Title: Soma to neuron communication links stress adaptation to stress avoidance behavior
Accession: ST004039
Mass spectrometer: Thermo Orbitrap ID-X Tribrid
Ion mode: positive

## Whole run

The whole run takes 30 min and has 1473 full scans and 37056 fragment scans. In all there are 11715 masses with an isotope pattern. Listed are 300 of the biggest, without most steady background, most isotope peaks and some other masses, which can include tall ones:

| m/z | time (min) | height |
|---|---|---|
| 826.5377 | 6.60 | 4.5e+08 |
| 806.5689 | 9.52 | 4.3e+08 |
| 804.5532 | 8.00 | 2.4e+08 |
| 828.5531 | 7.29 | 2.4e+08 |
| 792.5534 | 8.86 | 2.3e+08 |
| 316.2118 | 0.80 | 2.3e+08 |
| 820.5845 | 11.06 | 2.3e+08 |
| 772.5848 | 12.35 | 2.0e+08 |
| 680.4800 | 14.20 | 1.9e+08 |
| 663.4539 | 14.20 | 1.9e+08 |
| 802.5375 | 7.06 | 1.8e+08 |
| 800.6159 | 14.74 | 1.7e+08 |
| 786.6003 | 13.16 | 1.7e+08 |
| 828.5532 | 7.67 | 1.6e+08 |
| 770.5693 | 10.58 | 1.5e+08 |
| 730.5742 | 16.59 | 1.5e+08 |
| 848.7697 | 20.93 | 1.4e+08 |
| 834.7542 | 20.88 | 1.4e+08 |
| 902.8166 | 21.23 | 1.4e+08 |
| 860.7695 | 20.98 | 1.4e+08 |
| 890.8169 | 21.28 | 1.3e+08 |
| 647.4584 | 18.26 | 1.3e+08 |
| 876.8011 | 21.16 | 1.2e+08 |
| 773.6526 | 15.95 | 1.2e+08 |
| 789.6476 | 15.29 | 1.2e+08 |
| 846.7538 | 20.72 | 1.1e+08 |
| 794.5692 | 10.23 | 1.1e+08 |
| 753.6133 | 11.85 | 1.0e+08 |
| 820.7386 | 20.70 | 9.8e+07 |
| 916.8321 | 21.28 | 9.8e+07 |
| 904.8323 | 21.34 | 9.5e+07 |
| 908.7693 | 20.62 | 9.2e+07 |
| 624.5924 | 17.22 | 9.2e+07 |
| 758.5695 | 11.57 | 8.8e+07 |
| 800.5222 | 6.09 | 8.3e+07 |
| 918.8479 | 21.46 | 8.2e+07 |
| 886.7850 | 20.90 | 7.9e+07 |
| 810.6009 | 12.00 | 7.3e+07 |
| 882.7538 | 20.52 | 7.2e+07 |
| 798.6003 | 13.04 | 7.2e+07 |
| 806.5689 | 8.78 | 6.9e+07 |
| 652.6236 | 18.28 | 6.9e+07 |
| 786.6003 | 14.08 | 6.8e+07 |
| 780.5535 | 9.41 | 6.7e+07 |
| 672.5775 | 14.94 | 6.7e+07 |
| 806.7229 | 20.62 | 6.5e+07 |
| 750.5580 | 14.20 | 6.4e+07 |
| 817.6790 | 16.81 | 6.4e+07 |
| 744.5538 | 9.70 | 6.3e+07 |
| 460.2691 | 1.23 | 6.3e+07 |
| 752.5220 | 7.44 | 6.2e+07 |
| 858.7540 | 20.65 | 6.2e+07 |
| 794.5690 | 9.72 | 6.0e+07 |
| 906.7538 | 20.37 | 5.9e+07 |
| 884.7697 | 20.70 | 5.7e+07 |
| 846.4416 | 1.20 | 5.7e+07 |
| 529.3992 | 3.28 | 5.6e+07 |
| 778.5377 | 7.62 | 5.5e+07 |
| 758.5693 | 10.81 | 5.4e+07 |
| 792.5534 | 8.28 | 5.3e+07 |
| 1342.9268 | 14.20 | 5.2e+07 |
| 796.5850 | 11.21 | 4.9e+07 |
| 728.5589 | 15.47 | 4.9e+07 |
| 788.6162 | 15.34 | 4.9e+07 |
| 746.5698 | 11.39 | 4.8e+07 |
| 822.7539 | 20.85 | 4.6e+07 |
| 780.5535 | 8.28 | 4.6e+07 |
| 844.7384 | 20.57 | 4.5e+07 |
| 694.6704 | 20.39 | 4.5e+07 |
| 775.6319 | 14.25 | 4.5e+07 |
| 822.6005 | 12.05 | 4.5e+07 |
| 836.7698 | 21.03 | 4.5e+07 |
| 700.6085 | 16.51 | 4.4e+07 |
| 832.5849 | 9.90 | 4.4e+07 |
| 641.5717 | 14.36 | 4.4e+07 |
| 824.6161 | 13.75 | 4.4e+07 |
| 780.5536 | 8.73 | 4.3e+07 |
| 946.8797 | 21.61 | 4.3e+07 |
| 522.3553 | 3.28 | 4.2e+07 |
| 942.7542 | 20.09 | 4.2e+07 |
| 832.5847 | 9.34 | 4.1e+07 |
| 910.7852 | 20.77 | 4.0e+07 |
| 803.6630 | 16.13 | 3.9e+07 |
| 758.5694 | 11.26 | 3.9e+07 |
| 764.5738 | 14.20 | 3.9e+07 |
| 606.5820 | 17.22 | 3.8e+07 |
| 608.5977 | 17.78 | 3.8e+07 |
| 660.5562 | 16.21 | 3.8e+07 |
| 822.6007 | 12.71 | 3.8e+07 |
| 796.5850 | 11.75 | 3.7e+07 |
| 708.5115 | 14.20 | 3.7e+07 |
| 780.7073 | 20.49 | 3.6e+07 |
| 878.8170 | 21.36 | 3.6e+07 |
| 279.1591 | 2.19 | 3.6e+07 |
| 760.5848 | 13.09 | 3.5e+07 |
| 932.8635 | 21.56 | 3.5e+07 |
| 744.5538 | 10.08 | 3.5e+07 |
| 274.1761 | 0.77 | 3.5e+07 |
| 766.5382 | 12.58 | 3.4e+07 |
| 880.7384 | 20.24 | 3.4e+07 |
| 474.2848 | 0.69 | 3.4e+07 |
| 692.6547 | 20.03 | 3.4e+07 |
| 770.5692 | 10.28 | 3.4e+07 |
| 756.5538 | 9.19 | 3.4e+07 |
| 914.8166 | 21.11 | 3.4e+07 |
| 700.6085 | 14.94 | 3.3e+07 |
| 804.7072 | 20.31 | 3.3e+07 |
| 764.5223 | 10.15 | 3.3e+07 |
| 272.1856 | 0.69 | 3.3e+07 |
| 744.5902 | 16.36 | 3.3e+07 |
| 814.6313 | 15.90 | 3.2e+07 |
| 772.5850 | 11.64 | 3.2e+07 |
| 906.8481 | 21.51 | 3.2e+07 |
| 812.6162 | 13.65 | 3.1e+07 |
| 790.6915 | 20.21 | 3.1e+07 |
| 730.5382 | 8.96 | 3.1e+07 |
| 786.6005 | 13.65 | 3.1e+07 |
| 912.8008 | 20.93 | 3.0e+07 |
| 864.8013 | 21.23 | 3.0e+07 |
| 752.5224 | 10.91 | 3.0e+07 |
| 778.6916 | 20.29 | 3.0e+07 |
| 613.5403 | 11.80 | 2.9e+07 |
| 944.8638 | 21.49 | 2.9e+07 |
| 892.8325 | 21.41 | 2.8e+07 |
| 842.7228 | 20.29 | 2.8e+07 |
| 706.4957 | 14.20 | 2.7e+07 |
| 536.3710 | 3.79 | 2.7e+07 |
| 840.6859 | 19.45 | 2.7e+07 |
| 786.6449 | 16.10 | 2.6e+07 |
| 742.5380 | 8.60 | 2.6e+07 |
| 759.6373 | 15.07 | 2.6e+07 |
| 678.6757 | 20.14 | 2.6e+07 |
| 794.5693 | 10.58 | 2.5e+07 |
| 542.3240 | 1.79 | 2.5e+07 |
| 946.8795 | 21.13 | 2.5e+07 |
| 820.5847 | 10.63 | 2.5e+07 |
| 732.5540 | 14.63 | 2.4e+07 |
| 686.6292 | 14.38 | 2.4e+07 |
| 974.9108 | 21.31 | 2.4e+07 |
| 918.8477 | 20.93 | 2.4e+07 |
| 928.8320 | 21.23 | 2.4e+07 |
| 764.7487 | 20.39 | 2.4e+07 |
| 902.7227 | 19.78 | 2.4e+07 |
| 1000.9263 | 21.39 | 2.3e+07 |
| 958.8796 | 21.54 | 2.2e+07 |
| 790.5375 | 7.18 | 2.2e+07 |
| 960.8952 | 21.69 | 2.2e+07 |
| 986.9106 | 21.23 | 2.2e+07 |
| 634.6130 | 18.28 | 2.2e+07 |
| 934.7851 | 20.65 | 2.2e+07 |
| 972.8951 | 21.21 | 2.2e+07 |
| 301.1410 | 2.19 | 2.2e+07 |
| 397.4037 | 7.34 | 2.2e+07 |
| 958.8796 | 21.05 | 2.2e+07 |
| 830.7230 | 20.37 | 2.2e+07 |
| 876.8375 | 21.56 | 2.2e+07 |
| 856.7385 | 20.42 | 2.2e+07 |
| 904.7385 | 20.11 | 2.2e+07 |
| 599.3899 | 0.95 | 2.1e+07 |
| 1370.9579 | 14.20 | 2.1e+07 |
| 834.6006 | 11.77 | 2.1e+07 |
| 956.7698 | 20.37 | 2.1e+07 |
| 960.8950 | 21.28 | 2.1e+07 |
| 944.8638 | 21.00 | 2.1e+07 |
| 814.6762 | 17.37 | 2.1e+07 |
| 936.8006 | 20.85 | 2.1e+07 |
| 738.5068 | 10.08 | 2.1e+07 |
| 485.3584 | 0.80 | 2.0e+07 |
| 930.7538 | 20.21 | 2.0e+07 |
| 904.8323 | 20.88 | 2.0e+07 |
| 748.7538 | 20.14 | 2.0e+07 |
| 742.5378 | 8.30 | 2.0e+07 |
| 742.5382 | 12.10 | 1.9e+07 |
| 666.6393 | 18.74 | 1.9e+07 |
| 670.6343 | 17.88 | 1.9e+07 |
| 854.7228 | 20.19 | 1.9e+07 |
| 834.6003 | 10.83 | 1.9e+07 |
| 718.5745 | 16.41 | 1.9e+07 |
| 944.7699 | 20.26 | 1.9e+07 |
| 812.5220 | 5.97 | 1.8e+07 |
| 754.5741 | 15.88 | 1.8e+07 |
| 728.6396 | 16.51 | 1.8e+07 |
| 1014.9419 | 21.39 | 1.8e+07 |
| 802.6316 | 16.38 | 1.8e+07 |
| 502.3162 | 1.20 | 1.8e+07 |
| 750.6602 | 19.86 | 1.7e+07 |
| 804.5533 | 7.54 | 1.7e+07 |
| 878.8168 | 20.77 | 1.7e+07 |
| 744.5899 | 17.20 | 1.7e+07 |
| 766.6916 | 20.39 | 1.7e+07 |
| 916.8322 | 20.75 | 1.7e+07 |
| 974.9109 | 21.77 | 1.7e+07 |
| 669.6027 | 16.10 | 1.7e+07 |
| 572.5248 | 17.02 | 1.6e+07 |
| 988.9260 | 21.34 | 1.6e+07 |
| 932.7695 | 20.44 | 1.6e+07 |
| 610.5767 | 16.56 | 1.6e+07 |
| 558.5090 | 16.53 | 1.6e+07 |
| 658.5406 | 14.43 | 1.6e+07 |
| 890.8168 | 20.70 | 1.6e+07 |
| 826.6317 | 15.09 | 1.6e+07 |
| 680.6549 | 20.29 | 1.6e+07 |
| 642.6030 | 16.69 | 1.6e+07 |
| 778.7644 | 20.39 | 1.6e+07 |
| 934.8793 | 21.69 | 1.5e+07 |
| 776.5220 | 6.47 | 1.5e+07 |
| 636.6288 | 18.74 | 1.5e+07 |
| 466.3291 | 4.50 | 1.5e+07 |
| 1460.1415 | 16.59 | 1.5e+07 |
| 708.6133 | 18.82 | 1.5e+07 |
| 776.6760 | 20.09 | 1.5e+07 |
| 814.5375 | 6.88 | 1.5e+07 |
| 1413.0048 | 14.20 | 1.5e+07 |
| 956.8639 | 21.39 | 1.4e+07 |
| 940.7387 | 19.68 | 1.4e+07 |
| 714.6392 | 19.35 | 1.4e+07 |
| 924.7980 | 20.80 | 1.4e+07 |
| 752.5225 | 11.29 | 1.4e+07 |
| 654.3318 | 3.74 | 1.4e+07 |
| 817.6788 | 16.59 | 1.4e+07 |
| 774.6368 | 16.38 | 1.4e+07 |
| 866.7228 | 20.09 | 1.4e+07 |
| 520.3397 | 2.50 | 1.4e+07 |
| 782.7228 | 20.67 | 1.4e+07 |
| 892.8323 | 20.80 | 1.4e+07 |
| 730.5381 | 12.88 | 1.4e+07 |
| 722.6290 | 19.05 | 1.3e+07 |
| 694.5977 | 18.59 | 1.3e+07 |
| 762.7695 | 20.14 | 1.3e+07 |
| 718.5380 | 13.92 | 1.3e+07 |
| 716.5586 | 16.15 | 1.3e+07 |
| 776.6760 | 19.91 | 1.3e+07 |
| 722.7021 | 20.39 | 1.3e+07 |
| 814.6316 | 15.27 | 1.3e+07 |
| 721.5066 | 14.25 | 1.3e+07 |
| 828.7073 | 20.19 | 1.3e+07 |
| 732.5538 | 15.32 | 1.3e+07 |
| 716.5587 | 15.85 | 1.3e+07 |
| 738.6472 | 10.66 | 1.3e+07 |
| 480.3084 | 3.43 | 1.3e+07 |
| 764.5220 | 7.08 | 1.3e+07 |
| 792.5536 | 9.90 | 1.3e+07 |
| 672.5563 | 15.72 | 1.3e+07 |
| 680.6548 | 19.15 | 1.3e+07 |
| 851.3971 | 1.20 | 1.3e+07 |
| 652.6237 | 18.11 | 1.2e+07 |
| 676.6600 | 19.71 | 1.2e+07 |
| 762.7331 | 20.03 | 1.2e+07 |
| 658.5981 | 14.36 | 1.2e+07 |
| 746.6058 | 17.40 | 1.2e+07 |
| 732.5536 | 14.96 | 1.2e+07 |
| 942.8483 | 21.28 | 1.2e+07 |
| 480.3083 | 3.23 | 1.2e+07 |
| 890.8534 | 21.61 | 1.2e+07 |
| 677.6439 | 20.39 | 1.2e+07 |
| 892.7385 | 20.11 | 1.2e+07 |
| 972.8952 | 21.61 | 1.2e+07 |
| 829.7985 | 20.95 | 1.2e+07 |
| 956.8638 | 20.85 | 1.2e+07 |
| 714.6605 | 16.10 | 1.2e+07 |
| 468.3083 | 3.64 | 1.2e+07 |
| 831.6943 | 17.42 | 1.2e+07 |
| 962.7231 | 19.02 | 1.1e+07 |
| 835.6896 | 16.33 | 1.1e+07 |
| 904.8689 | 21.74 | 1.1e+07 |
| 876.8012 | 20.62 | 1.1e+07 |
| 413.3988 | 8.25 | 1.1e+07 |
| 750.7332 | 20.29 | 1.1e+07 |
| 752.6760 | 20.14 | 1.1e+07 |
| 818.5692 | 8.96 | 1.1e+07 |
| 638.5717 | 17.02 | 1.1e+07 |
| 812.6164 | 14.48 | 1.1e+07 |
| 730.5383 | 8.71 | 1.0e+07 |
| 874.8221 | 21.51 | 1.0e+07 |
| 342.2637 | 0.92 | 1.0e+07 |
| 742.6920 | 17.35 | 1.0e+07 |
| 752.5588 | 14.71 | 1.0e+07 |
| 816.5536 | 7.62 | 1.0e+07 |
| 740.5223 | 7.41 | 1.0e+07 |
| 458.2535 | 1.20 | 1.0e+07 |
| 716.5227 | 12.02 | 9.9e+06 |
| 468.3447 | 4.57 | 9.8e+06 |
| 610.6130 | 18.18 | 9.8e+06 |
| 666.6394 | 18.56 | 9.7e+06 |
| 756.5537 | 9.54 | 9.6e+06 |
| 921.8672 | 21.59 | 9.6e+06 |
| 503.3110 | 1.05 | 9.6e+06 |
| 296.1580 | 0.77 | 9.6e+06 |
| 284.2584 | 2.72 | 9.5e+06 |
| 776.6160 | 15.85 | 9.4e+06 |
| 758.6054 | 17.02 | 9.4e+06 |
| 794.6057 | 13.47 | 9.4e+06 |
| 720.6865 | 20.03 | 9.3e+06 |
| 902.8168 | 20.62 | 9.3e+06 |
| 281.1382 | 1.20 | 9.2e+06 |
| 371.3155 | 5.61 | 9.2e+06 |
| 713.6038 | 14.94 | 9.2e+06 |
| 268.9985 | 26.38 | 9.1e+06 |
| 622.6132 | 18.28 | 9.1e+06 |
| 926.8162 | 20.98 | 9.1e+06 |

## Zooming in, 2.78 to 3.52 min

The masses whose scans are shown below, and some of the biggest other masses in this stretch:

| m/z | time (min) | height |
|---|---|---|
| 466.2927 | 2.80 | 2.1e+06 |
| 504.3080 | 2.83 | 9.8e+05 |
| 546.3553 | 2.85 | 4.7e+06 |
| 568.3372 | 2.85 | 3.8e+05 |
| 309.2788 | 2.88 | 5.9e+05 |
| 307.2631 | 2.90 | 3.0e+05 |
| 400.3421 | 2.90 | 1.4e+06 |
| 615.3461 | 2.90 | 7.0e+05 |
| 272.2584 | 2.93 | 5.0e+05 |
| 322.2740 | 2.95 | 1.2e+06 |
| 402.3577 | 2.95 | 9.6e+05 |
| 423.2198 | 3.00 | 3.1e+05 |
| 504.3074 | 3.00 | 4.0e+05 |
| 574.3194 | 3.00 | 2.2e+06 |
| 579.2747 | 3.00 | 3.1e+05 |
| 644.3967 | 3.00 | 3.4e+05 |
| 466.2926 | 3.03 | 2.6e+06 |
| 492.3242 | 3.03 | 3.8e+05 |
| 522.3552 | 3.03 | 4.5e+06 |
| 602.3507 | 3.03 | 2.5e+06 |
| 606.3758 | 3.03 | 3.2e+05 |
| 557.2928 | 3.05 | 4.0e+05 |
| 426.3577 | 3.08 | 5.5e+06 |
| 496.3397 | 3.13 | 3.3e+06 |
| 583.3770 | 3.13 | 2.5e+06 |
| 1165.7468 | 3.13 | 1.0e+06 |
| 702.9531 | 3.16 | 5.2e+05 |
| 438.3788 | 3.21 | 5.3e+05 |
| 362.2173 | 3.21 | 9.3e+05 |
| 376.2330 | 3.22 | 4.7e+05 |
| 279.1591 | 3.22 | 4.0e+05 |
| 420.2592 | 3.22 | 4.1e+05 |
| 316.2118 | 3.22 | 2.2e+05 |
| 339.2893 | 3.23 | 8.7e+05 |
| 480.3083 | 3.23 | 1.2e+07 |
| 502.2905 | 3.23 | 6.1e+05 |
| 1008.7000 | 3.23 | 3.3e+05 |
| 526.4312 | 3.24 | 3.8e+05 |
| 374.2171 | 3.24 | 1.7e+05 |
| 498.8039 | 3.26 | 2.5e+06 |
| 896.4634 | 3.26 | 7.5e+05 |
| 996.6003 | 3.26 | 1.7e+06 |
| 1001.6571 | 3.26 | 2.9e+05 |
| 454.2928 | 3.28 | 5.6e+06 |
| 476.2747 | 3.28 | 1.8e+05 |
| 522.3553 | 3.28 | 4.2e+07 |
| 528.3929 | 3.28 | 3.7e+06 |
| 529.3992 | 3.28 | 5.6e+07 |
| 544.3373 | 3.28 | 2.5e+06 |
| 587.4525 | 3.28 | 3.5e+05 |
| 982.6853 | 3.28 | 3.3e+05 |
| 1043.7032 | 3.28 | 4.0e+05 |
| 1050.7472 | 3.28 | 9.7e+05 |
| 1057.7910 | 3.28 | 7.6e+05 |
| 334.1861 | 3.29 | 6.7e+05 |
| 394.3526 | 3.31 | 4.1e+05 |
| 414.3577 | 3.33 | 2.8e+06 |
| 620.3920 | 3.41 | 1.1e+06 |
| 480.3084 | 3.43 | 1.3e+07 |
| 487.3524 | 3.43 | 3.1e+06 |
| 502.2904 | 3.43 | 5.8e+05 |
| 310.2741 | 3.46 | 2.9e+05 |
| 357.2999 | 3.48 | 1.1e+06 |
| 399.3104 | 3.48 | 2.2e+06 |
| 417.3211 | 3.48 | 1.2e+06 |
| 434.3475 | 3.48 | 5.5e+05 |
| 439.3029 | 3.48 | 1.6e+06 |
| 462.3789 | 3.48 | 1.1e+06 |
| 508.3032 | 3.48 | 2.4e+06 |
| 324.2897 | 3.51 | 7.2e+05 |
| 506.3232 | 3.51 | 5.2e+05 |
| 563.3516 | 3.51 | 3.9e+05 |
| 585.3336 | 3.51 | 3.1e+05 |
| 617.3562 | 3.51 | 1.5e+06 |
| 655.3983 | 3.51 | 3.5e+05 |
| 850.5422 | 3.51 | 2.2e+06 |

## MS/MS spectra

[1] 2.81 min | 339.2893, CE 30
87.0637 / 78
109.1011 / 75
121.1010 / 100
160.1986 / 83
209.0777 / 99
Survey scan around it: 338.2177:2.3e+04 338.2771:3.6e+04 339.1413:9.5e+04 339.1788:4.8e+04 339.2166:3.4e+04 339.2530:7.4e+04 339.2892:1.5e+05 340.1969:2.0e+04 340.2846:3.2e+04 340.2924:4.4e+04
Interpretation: Ion formula probably C21H39O3+. Much of the strong signal is not assigned to this ion. The spectrum may be mixed.

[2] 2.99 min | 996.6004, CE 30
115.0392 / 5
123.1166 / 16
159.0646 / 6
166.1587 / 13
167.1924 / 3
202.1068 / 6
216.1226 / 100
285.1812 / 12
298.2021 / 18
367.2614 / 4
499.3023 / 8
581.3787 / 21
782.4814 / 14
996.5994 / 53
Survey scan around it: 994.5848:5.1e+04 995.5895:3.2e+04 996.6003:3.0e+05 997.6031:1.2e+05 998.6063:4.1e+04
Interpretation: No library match. Formula: undetermined. Low-mass fragments fit 166.1587 C11H20N+, 159.0646 C7H11O4+, 123.1166 C9H15+.

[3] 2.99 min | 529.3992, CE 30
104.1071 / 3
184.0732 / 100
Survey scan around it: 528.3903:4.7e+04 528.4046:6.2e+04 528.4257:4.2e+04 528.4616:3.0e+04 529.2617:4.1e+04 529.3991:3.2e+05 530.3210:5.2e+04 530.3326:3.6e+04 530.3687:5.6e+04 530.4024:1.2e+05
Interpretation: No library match. Ranked ion formulas (unconfirmed): C32H53N2O4+ 0.47.

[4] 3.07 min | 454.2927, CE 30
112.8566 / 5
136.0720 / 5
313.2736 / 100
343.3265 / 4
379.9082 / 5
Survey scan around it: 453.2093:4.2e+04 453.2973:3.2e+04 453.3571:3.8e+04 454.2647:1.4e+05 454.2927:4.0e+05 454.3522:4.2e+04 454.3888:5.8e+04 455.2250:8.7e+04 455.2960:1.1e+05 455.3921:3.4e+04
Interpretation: LPE 16:0, C21H44NO7P, [M+H]+; lysophosphatidylethanolamine by its class-specific fragments.
Fragment ions:
- 313.2736: C19H37O3+

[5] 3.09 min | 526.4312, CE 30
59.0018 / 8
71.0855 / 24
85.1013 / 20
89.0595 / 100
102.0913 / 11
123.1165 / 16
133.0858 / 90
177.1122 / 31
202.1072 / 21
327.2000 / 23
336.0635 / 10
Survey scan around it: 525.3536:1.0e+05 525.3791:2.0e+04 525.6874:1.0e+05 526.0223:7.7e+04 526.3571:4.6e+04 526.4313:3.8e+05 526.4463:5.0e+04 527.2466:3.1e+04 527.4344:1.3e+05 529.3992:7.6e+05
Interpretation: Composition C27H60NO8+; not identified further.
Fragment ions:
- 71.0855: C5H11+
- 85.1013: C6H13+
- 123.1165: C9H15+
- 202.1072: C9H16NO4+
- 327.2000: C14H31O8+

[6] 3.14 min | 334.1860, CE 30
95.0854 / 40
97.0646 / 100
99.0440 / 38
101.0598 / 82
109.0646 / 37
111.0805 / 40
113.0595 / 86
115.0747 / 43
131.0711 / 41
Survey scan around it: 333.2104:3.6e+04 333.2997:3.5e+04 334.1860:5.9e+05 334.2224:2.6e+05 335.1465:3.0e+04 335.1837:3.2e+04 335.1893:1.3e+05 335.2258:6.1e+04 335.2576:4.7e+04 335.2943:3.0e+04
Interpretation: Composition C15H28NO7+; not identified further.
Fragment ions:
- 95.0854: C7H11+
- 97.0646: C6H9O+
- 99.0440: C5H7O2+
- 101.0598: C5H9O2+
- 109.0646: C7H9O+
- 111.0805: C7H11O+
- 113.0595: C6H9O2+
- 115.0747: C6H11O2+

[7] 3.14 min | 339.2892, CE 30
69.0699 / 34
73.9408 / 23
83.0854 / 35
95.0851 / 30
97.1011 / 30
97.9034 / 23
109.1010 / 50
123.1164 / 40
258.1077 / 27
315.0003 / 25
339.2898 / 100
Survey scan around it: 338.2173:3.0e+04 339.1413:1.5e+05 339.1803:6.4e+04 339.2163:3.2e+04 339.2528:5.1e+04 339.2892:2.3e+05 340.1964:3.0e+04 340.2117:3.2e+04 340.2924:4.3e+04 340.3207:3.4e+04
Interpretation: Composition C21H39O3+; not identified further.
Fragment ions:
- 69.0699: C5H9+
- 83.0854: C6H11+
- 95.0851: C7H11+
- 97.1011: C7H13+
- 109.1010: C8H13+
- 123.1164: C9H15+
- 339.2898: C21H39O3+ (precursor)

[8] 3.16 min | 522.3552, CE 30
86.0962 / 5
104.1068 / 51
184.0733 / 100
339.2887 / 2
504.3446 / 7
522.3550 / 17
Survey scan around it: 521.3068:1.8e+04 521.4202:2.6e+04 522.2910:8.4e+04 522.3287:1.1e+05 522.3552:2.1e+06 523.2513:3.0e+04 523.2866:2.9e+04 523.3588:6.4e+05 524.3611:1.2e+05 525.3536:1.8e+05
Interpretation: LPC 18:1, C26H52NO7P, [M+H]+; lysophosphatidylcholine by its class-specific fragments.
Fragment ions:
- 86.0962: C5H12N+
- 104.1068: C5H14NO+
- 184.0733: C5H15NO4P+
- 504.3446: C26H51NO6P+ loss of H2O
- 522.3550: C26H53NO7P+ (precursor)

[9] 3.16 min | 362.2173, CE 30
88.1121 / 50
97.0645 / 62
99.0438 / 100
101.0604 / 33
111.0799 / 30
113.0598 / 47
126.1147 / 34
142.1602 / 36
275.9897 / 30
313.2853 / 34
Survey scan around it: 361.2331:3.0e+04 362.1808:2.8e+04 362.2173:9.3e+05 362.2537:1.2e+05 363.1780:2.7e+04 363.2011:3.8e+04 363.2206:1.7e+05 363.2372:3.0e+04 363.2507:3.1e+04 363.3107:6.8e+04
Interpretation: Composition C17H32NO7+; not identified further.
Fragment ions:
- 97.0645: C6H9O+
- 99.0438: C5H7O2+
- 101.0604: C5H9O2+
- 111.0799: C7H11O+
- 113.0598: C6H9O2+

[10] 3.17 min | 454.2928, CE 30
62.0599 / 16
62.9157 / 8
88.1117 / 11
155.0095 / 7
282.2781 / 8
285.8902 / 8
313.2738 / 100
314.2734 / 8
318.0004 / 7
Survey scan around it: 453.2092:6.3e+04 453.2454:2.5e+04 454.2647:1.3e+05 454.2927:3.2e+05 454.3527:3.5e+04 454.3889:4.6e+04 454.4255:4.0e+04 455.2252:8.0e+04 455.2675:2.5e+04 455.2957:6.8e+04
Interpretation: lysophosphatidylethanolamine; LPE 16:0; C21H44NO7P; [M+H]+.
Fragment ions:
- 62.0599: C2H8NO+
- 88.1117: C5H14N+
- 155.0095: C3H8O5P+
- 282.2781: C18H36NO+
- 313.2738: C19H37O3+

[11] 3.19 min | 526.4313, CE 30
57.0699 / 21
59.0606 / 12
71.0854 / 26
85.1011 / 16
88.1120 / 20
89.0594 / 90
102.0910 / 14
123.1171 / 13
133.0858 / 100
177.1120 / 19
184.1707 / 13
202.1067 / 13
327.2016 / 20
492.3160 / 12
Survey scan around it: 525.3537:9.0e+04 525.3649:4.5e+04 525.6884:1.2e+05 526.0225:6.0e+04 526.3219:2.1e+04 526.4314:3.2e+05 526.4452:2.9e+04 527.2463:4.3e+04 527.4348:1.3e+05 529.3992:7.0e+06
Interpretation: Composition C27H60NO8+; not identified further.
Fragment ions:
- 57.0699: C4H9+
- 71.0854: C5H11+
- 85.1011: C6H13+
- 123.1171: C9H15+
- 202.1067: C9H16NO4+
- 327.2016: C14H31O8+

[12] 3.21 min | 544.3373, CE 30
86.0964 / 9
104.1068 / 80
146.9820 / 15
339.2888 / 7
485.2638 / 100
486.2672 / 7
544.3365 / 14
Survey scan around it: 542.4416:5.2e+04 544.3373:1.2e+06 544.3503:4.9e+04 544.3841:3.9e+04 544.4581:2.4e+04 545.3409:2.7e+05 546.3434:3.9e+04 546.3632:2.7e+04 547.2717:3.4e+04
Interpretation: Elutes with scan 8, and together they fit one molecule, C26H52NO7P, as [M+H]+ there and [M+Na]+ here. LPC 18:1, C26H52NO7P, [M+Na]+ (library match). The chain is known only by its carbons and double bonds.
Fragment ions:
- 86.0964: C5H12N+
- 104.1068: C5H14NO+
- 146.9820: C2H5NaO4P+
- 339.2888: C21H39O3+
- 485.2638: C23H43NaO7P+ loss of C3H9N
- 544.3365: C26H52NNaO7P+ (precursor)

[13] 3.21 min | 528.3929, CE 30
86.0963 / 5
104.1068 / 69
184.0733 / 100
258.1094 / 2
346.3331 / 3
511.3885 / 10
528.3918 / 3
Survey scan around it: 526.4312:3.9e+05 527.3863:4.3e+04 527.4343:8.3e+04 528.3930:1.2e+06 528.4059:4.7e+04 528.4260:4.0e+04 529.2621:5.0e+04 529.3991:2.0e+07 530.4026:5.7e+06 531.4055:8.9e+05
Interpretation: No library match. Formula: undetermined. Low-mass fragments fit 104.1068 C5H14NO+, 86.0963 C5H12N+.

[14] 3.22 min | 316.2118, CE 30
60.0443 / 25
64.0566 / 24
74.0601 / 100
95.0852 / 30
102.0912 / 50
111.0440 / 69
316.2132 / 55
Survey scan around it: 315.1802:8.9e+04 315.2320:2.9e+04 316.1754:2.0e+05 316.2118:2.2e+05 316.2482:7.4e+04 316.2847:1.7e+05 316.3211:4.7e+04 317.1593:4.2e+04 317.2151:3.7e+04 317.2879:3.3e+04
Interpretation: Ion formula probably C16H30NO5+. The spectrum may be mixed.
Fragment ions:
- 60.0443: C2H6NO+
- 74.0601: C3H8NO+
- 95.0852: C7H11+
- 102.0912: C5H12NO+
- 111.0440: C6H7O2+
- 316.2132: C16H30NO5+ (precursor)

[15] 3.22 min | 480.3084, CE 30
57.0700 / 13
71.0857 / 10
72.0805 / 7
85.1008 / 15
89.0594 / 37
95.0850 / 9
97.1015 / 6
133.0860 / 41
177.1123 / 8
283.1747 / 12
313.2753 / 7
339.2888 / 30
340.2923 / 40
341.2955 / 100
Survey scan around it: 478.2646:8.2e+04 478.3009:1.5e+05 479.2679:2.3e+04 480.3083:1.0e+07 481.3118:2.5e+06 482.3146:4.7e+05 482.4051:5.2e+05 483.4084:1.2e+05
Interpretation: [M+H]+ of LPE 18:1, C23H46NO7P (rule-based lipid annotation).
Fragment ions:
- 57.0700: C4H9+
- 71.0857: C5H11+
- 72.0805: C4H10N+
- 85.1008: C6H13+
- 89.0594: C4H9O2+
- 95.0850: C7H11+
- 97.1015: C7H13+
- 133.0860: C6H13O3+
- 177.1123: C8H17O4+
- 339.2888: C21H39O3+

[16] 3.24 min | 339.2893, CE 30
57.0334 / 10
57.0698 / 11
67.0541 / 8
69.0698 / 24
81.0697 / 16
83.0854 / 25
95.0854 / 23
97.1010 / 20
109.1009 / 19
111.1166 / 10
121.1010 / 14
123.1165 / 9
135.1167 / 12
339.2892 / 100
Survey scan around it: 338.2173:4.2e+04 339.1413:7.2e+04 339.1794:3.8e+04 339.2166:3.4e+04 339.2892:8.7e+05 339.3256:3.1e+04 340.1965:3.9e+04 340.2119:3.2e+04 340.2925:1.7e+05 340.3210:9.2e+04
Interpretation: Composition C21H39O3+; not identified further. Possibly formed in the source.
Fragment ions:
- 57.0334: C3H5O+
- 57.0698: C4H9+
- 67.0541: C5H7+
- 69.0698: C5H9+
- 81.0697: C6H9+
- 83.0854: C6H11+
- 95.0854: C7H11+
- 97.1010: C7H13+
- 109.1009: C8H13+
- 111.1166: C8H15+
- 121.1010: C9H13+
- 123.1165: C9H15+
- 135.1167: C10H15+
- 339.2892: C21H39O3+ (precursor)

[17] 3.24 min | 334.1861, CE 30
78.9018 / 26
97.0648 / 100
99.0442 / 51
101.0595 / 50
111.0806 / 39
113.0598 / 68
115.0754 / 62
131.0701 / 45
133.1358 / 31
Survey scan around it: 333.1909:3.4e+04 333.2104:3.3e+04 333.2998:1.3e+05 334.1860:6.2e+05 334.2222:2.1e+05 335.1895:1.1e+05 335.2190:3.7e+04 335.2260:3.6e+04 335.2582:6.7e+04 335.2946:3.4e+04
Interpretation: Composition C15H28NO7+; not identified further.
Fragment ions:
- 97.0648: C6H9O+
- 99.0442: C5H7O2+
- 101.0595: C5H9O2+
- 111.0806: C7H11O+
- 113.0598: C6H9O2+
- 115.0754: C6H11O2+
- 131.0701: C6H11O3+

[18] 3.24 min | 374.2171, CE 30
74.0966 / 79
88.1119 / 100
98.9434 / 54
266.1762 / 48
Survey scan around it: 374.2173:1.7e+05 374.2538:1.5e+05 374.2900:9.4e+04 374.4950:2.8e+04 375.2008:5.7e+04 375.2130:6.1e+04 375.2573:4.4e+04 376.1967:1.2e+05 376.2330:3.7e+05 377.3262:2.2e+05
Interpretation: Ion formula probably C18H32NO7+. A better scan would help confirm this. The spectrum may be mixed.
Fragment ions:
- 74.0966: C4H12N+
- 88.1119: C5H14N+

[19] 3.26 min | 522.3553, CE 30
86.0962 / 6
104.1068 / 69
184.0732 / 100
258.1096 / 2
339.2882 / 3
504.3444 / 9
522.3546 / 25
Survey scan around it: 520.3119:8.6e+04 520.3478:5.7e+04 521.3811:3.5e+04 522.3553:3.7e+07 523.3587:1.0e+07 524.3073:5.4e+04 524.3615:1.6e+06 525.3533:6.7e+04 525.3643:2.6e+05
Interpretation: Level 3: LPC 18:1 | C26H52NO7P | [M+H]+.
Fragment ions:
- 86.0962: C5H12N+
- 104.1068: C5H14NO+
- 184.0732: C5H15NO4P+
- 504.3444: C26H51NO6P+ loss of H2O
- 522.3546: C26H53NO7P+ (precursor)

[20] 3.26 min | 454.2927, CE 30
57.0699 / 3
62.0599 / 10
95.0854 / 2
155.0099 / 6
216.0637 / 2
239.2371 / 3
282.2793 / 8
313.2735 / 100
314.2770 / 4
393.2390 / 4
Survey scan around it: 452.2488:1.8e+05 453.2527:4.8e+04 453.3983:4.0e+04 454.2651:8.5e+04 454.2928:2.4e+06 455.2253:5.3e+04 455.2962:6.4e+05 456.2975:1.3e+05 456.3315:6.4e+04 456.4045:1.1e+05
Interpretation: lysophosphatidylethanolamine; LPE 16:0; C21H44NO7P; [M+H]+. The spectrum gives chain length, not branching or attachment site.
Fragment ions:
- 62.0599: C2H8NO+
- 155.0099: C3H8O5P+
- 282.2793: C18H36NO+
- 313.2735: C19H37O3+

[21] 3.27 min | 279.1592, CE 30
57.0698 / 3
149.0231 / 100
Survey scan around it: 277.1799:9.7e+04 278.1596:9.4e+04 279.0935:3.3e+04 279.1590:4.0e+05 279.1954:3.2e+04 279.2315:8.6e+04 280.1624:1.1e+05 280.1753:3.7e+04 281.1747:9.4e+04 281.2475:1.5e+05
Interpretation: Composition C16H23O4+; not identified further.
Candidates for C16H22O4 [M+H]+, with the chance of each:
- Dibutyl phthalate, CCCCOC(=O)c1ccccc1C(=O)OCCCC: 0.26
- Diisobutyl phthalate, CC(C)COC(=O)c1ccccc1C(=O)OCC(C)C: 0.12
- Octyl hydrogen phthalate, CCCCCCCCOC(=O)c1ccccc1C(=O)O: 0.09
- 2-(2-methylheptoxycarbonyl)benzoic acid, CCCCCC(C)COC(=O)c1ccccc1C(=O)O: 0.04
- not listed: 0.49
Fragment ions:
- 149.0231: C8H5O3+

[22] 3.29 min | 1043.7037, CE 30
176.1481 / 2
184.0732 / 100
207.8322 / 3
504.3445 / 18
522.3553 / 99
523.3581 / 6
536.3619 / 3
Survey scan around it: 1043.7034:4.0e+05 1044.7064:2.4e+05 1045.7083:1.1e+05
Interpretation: Comes out with scan 8, and together they fit one molecule, C26H52NO7P, as [M+H]+ there and [2M+H]+ here. The ion is then C52H105N2O14P2+.
Fragment ions:
- 184.0732: C5H15NO4P+
- 504.3445: C26H51NO6P+

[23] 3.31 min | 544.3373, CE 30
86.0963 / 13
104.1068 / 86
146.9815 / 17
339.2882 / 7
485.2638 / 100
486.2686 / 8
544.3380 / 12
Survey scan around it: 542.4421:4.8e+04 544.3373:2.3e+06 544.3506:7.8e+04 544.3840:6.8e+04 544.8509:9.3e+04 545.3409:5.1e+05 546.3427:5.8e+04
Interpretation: Elutes with scan 8, and together they fit one molecule, C26H52NO7P, as [M+H]+ there and [M+Na]+ here. [M+Na]+ of LPC 18:1, C26H52NO7P; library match, given at the level the spectrum supports.
Fragment ions:
- 86.0963: C5H12N+
- 104.1068: C5H14NO+
- 146.9815: C2H5NaO4P+
- 339.2882: C21H39O3+
- 485.2638: C23H43NaO7P+ loss of C3H9N
- 544.3380: C26H52NNaO7P+ (precursor)

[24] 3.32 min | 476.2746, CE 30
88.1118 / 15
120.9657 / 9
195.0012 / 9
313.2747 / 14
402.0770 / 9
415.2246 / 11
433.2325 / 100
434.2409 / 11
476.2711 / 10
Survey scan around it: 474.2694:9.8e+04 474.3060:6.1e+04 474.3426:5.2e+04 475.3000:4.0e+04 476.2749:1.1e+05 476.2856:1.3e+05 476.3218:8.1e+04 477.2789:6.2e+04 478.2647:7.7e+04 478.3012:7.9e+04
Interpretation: This mass peaks at the same time as that of scan 4, and together they fit one molecule, C21H44NO7P, as [M+H]+ there and [M+Na]+ here. LPE 16:0, C21H44NO7P, [M+Na]+ (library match).
Fragment ions:
- 433.2325: C19H39NaO7P+ loss of C2H5N
- 476.2711: C21H44NNaO7P+ (precursor)

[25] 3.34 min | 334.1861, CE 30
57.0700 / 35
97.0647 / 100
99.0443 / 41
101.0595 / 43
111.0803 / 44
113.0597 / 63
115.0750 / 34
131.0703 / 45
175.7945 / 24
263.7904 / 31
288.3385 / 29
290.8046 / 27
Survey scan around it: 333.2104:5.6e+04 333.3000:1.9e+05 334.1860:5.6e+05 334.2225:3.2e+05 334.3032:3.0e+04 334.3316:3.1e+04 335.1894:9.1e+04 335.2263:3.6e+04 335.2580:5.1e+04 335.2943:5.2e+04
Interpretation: Composition C15H28NO7+; not identified further.
Fragment ions:
- 57.0700: C4H9+
- 97.0647: C6H9O+
- 99.0443: C5H7O2+
- 101.0595: C5H9O2+
- 111.0803: C7H11O+
- 113.0597: C6H9O2+
- 115.0750: C6H11O2+
- 131.0703: C6H11O3+

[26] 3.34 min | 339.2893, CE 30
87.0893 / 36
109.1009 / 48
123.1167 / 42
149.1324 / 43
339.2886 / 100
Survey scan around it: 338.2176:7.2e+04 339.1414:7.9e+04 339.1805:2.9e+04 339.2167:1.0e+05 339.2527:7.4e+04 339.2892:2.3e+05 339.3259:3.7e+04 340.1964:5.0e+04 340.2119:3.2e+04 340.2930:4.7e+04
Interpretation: Composition C21H39O3+; not identified further. Possibly formed in the source.
Fragment ions:
- 109.1009: C8H13+
- 123.1167: C9H15+
- 149.1324: C11H17+
- 339.2886: C21H39O3+ (precursor)

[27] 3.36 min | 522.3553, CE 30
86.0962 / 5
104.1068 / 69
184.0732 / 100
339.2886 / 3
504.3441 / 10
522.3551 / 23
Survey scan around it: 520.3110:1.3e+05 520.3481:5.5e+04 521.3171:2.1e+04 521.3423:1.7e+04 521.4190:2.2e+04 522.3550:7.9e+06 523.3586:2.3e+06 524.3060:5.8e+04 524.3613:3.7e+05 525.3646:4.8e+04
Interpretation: LPC 18:1, C26H52NO7P, [M+H]+; lysophosphatidylcholine by its class-specific fragments.
Fragment ions:
- 86.0962: C5H12N+
- 104.1068: C5H14NO+
- 184.0732: C5H15NO4P+
- 504.3441: C26H51NO6P+ loss of H2O
- 522.3551: C26H53NO7P+ (precursor)

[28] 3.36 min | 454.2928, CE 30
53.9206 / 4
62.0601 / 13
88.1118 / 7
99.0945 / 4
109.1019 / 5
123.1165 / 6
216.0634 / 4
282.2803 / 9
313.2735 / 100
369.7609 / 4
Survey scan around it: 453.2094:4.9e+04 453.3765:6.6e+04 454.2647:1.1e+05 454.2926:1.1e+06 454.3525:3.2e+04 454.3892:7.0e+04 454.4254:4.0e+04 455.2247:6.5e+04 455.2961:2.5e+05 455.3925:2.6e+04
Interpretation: Lipid: LPE 16:0 (C21H44NO7P, [M+H]+).
Fragment ions:
- 62.0601: C2H8NO+
- 88.1118: C5H14N+
- 109.1019: C8H13+
- 123.1165: C9H15+
- 313.2735: C19H37O3+

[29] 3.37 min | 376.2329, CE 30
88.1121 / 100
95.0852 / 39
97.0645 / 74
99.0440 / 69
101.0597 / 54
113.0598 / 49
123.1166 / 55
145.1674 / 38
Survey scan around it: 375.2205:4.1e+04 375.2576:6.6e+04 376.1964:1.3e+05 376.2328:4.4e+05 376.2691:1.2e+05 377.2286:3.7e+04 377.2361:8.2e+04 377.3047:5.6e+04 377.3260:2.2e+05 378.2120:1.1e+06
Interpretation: Composition C18H34NO7+; not identified further. A better scan would help confirm this.
Fragment ions:
- 88.1121: C5H14N+
- 95.0852: C7H11+
- 97.0645: C6H9O+
- 99.0440: C5H7O2+
- 101.0597: C5H9O2+
- 113.0598: C6H9O2+
- 123.1166: C9H15+

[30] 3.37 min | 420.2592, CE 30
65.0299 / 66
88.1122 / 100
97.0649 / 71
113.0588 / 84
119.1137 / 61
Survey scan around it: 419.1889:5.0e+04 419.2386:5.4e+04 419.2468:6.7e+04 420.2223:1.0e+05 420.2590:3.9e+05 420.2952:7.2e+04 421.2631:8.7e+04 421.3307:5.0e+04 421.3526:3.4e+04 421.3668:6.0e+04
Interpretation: Composition C20H38NO8+; not identified further.
Fragment ions:
- 88.1122: C5H14N+
- 97.0649: C6H9O+
- 113.0588: C6H9O2+

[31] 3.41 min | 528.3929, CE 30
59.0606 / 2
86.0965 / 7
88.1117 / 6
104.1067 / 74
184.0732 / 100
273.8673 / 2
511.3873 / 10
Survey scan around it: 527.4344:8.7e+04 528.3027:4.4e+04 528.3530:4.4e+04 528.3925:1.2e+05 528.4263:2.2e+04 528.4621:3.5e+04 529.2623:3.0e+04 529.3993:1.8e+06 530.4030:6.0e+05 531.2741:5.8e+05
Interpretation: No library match. Formula: undetermined. Low-mass fragments fit 104.1067 C5H14NO+, 88.1117 C5H14N+, 86.0965 C5H12N+. The spectrum may be mixed.

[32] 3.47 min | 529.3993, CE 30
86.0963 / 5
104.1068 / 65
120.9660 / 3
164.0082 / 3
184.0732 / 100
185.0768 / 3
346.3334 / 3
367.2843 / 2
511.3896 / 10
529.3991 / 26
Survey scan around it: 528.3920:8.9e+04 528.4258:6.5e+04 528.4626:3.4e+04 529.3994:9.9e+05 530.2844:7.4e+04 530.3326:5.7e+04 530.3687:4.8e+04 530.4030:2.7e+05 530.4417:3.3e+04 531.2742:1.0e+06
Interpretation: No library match. Ranked ion formulas (unconfirmed): C32H53N2O4+ 0.89. Top candidate: [M+H]+ of C32H52N2O4. Under C32H53N2O4+: assigned product ions: 511.3896 C32H51N2O3+, 104.1068 C5H14NO+, 86.0963 C5H12N+.

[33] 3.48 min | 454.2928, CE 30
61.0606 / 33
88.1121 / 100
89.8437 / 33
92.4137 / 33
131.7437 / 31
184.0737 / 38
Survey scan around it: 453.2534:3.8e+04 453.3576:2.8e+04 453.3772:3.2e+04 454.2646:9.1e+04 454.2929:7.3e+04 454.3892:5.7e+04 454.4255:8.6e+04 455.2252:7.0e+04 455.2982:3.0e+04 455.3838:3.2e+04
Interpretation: Likely the lipid LPC 13:0 (C21H44NO7P, [M+H]+). The spectrum may be mixed.
Fragment ions:
- 88.1121: C5H14N+
- 184.0737: C5H15NO4P+

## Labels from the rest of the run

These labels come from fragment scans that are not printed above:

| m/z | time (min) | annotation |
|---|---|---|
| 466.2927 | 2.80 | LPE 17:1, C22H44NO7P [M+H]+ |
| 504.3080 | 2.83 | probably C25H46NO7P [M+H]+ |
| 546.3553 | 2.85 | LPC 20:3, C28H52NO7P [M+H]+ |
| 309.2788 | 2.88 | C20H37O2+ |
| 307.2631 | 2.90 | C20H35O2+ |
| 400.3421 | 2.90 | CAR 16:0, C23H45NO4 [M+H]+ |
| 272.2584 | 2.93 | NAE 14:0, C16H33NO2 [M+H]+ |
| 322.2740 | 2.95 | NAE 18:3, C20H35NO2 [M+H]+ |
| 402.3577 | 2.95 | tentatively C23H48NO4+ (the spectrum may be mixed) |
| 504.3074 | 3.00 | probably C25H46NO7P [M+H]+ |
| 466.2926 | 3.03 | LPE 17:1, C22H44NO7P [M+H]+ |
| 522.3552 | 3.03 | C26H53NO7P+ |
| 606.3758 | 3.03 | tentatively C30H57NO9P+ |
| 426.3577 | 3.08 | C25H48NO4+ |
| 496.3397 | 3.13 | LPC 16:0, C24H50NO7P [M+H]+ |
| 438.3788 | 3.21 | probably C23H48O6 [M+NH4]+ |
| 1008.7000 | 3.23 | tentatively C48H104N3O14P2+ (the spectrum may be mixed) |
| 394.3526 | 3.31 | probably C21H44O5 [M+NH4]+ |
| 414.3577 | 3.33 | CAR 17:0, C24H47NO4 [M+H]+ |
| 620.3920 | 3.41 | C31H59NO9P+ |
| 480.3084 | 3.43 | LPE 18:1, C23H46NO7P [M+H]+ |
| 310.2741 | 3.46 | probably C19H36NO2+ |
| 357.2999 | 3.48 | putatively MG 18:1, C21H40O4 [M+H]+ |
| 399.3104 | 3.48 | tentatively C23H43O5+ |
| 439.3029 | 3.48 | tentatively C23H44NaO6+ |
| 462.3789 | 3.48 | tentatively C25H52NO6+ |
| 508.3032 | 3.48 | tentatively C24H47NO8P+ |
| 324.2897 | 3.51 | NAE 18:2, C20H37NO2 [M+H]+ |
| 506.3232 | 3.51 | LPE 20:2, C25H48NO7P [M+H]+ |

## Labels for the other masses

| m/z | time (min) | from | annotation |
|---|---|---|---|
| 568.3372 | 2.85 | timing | probably [M+Na]+ of the molecule that gives 546.3553 (LPC 20:3) |
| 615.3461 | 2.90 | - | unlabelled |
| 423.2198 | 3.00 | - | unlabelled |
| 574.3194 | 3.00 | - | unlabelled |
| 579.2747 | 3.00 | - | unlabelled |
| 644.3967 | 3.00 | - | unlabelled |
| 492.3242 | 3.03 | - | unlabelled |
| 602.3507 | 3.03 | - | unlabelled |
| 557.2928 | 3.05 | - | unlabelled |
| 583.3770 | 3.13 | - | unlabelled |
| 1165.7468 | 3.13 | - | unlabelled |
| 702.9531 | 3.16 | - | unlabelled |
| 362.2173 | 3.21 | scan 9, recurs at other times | C17H32NO7+ (perhaps background, or a peak's tail) |
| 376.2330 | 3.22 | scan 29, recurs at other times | probably C18H34NO7+ (perhaps background, or a peak's tail) |
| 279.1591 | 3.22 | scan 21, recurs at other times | C16H23O4+ (perhaps background, or a peak's tail) |
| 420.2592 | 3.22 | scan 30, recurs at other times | C20H38NO8+ (perhaps background, or a peak's tail) |
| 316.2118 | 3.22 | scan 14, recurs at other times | tentatively C16H30NO5+ (the spectrum may be mixed) (perhaps background, or a peak's tail) |
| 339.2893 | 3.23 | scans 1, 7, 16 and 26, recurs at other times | tentatively C21H39O3+ (the spectrum may be mixed) (perhaps background, or a peak's tail) |
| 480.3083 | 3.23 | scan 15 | LPE 18:1, C23H46NO7P [M+H]+ |
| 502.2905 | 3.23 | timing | probably [M+Na]+ of the molecule that gives 480.3083 (LPE 18:1) |
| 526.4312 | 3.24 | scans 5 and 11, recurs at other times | C27H60NO8+ (perhaps background, or a peak's tail) |
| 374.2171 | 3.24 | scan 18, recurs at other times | tentatively C18H32NO7+ (the spectrum may be mixed) (perhaps background, or a peak's tail) |
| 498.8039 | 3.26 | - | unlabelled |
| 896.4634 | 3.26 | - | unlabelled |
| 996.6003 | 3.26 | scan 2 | unlabelled |
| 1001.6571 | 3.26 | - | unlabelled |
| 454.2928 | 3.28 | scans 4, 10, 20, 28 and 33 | LPE 16:0, C21H44NO7P [M+H]+ |
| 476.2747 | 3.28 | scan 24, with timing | probably [M+Na]+ of the molecule that gives 454.2928 (LPE 16:0) |
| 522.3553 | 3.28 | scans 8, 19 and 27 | LPC 18:1, C26H52NO7P [M+H]+ |
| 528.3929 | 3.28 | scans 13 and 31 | unlabelled |
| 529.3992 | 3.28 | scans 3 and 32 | unlabelled |
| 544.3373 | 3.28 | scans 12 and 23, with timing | probably [M+Na]+ of the molecule that gives 522.3553 (LPC 18:1) |
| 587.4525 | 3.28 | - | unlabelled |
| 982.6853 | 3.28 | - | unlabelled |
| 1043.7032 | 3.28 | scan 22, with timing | probably [2M+H]+ of the molecule that gives 522.3553 (LPC 18:1) |
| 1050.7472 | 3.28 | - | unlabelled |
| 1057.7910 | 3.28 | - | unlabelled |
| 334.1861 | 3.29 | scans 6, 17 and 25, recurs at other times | C15H28NO7+ (perhaps background, or a peak's tail) |
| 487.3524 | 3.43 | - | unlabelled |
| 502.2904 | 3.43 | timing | probably [M+Na]+ of the molecule that gives 480.3084 (LPE 18:1) |
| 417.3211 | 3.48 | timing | probably [M+H]+ of the molecule that gives 439.3029 (tentatively C23H44O6) |
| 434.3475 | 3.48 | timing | probably [M+NH4]+ of the molecule that gives 439.3029 (tentatively C23H44O6) |
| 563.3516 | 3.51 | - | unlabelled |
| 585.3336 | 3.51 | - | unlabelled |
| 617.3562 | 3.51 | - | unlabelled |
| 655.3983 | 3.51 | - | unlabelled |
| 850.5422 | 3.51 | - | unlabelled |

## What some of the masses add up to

- At 2.85 min, 2 masses probably come from one molecule, LPC 20:3 (C28H52NO7P): 546.3553 [M+H]+ and 568.3372 [M+Na]+.
- At 3.23 min, 2 masses probably come from one molecule, LPE 18:1 (C23H46NO7P): 480.3083 [M+H]+ and 502.2905 [M+Na]+.
- At 3.28 min, 3 masses probably come from one molecule, LPC 18:1 (C26H52NO7P): 522.3553 [M+H]+, 544.3373 [M+Na]+ and 1043.7032 [2M+H]+.
- At 3.28 min, 2 masses probably come from one molecule, LPE 16:0 (C21H44NO7P): 454.2928 [M+H]+ and 476.2747 [M+Na]+.
- At 3.43 min, 2 masses probably come from one molecule, LPE 18:1 (C23H46NO7P): 480.3084 [M+H]+ and 502.2904 [M+Na]+.
- At 3.48 min, 3 masses probably come from one molecule, C23H44O6: 439.3029 [M+Na]+, 417.3211 [M+H]+ and 434.3475 [M+NH4]+.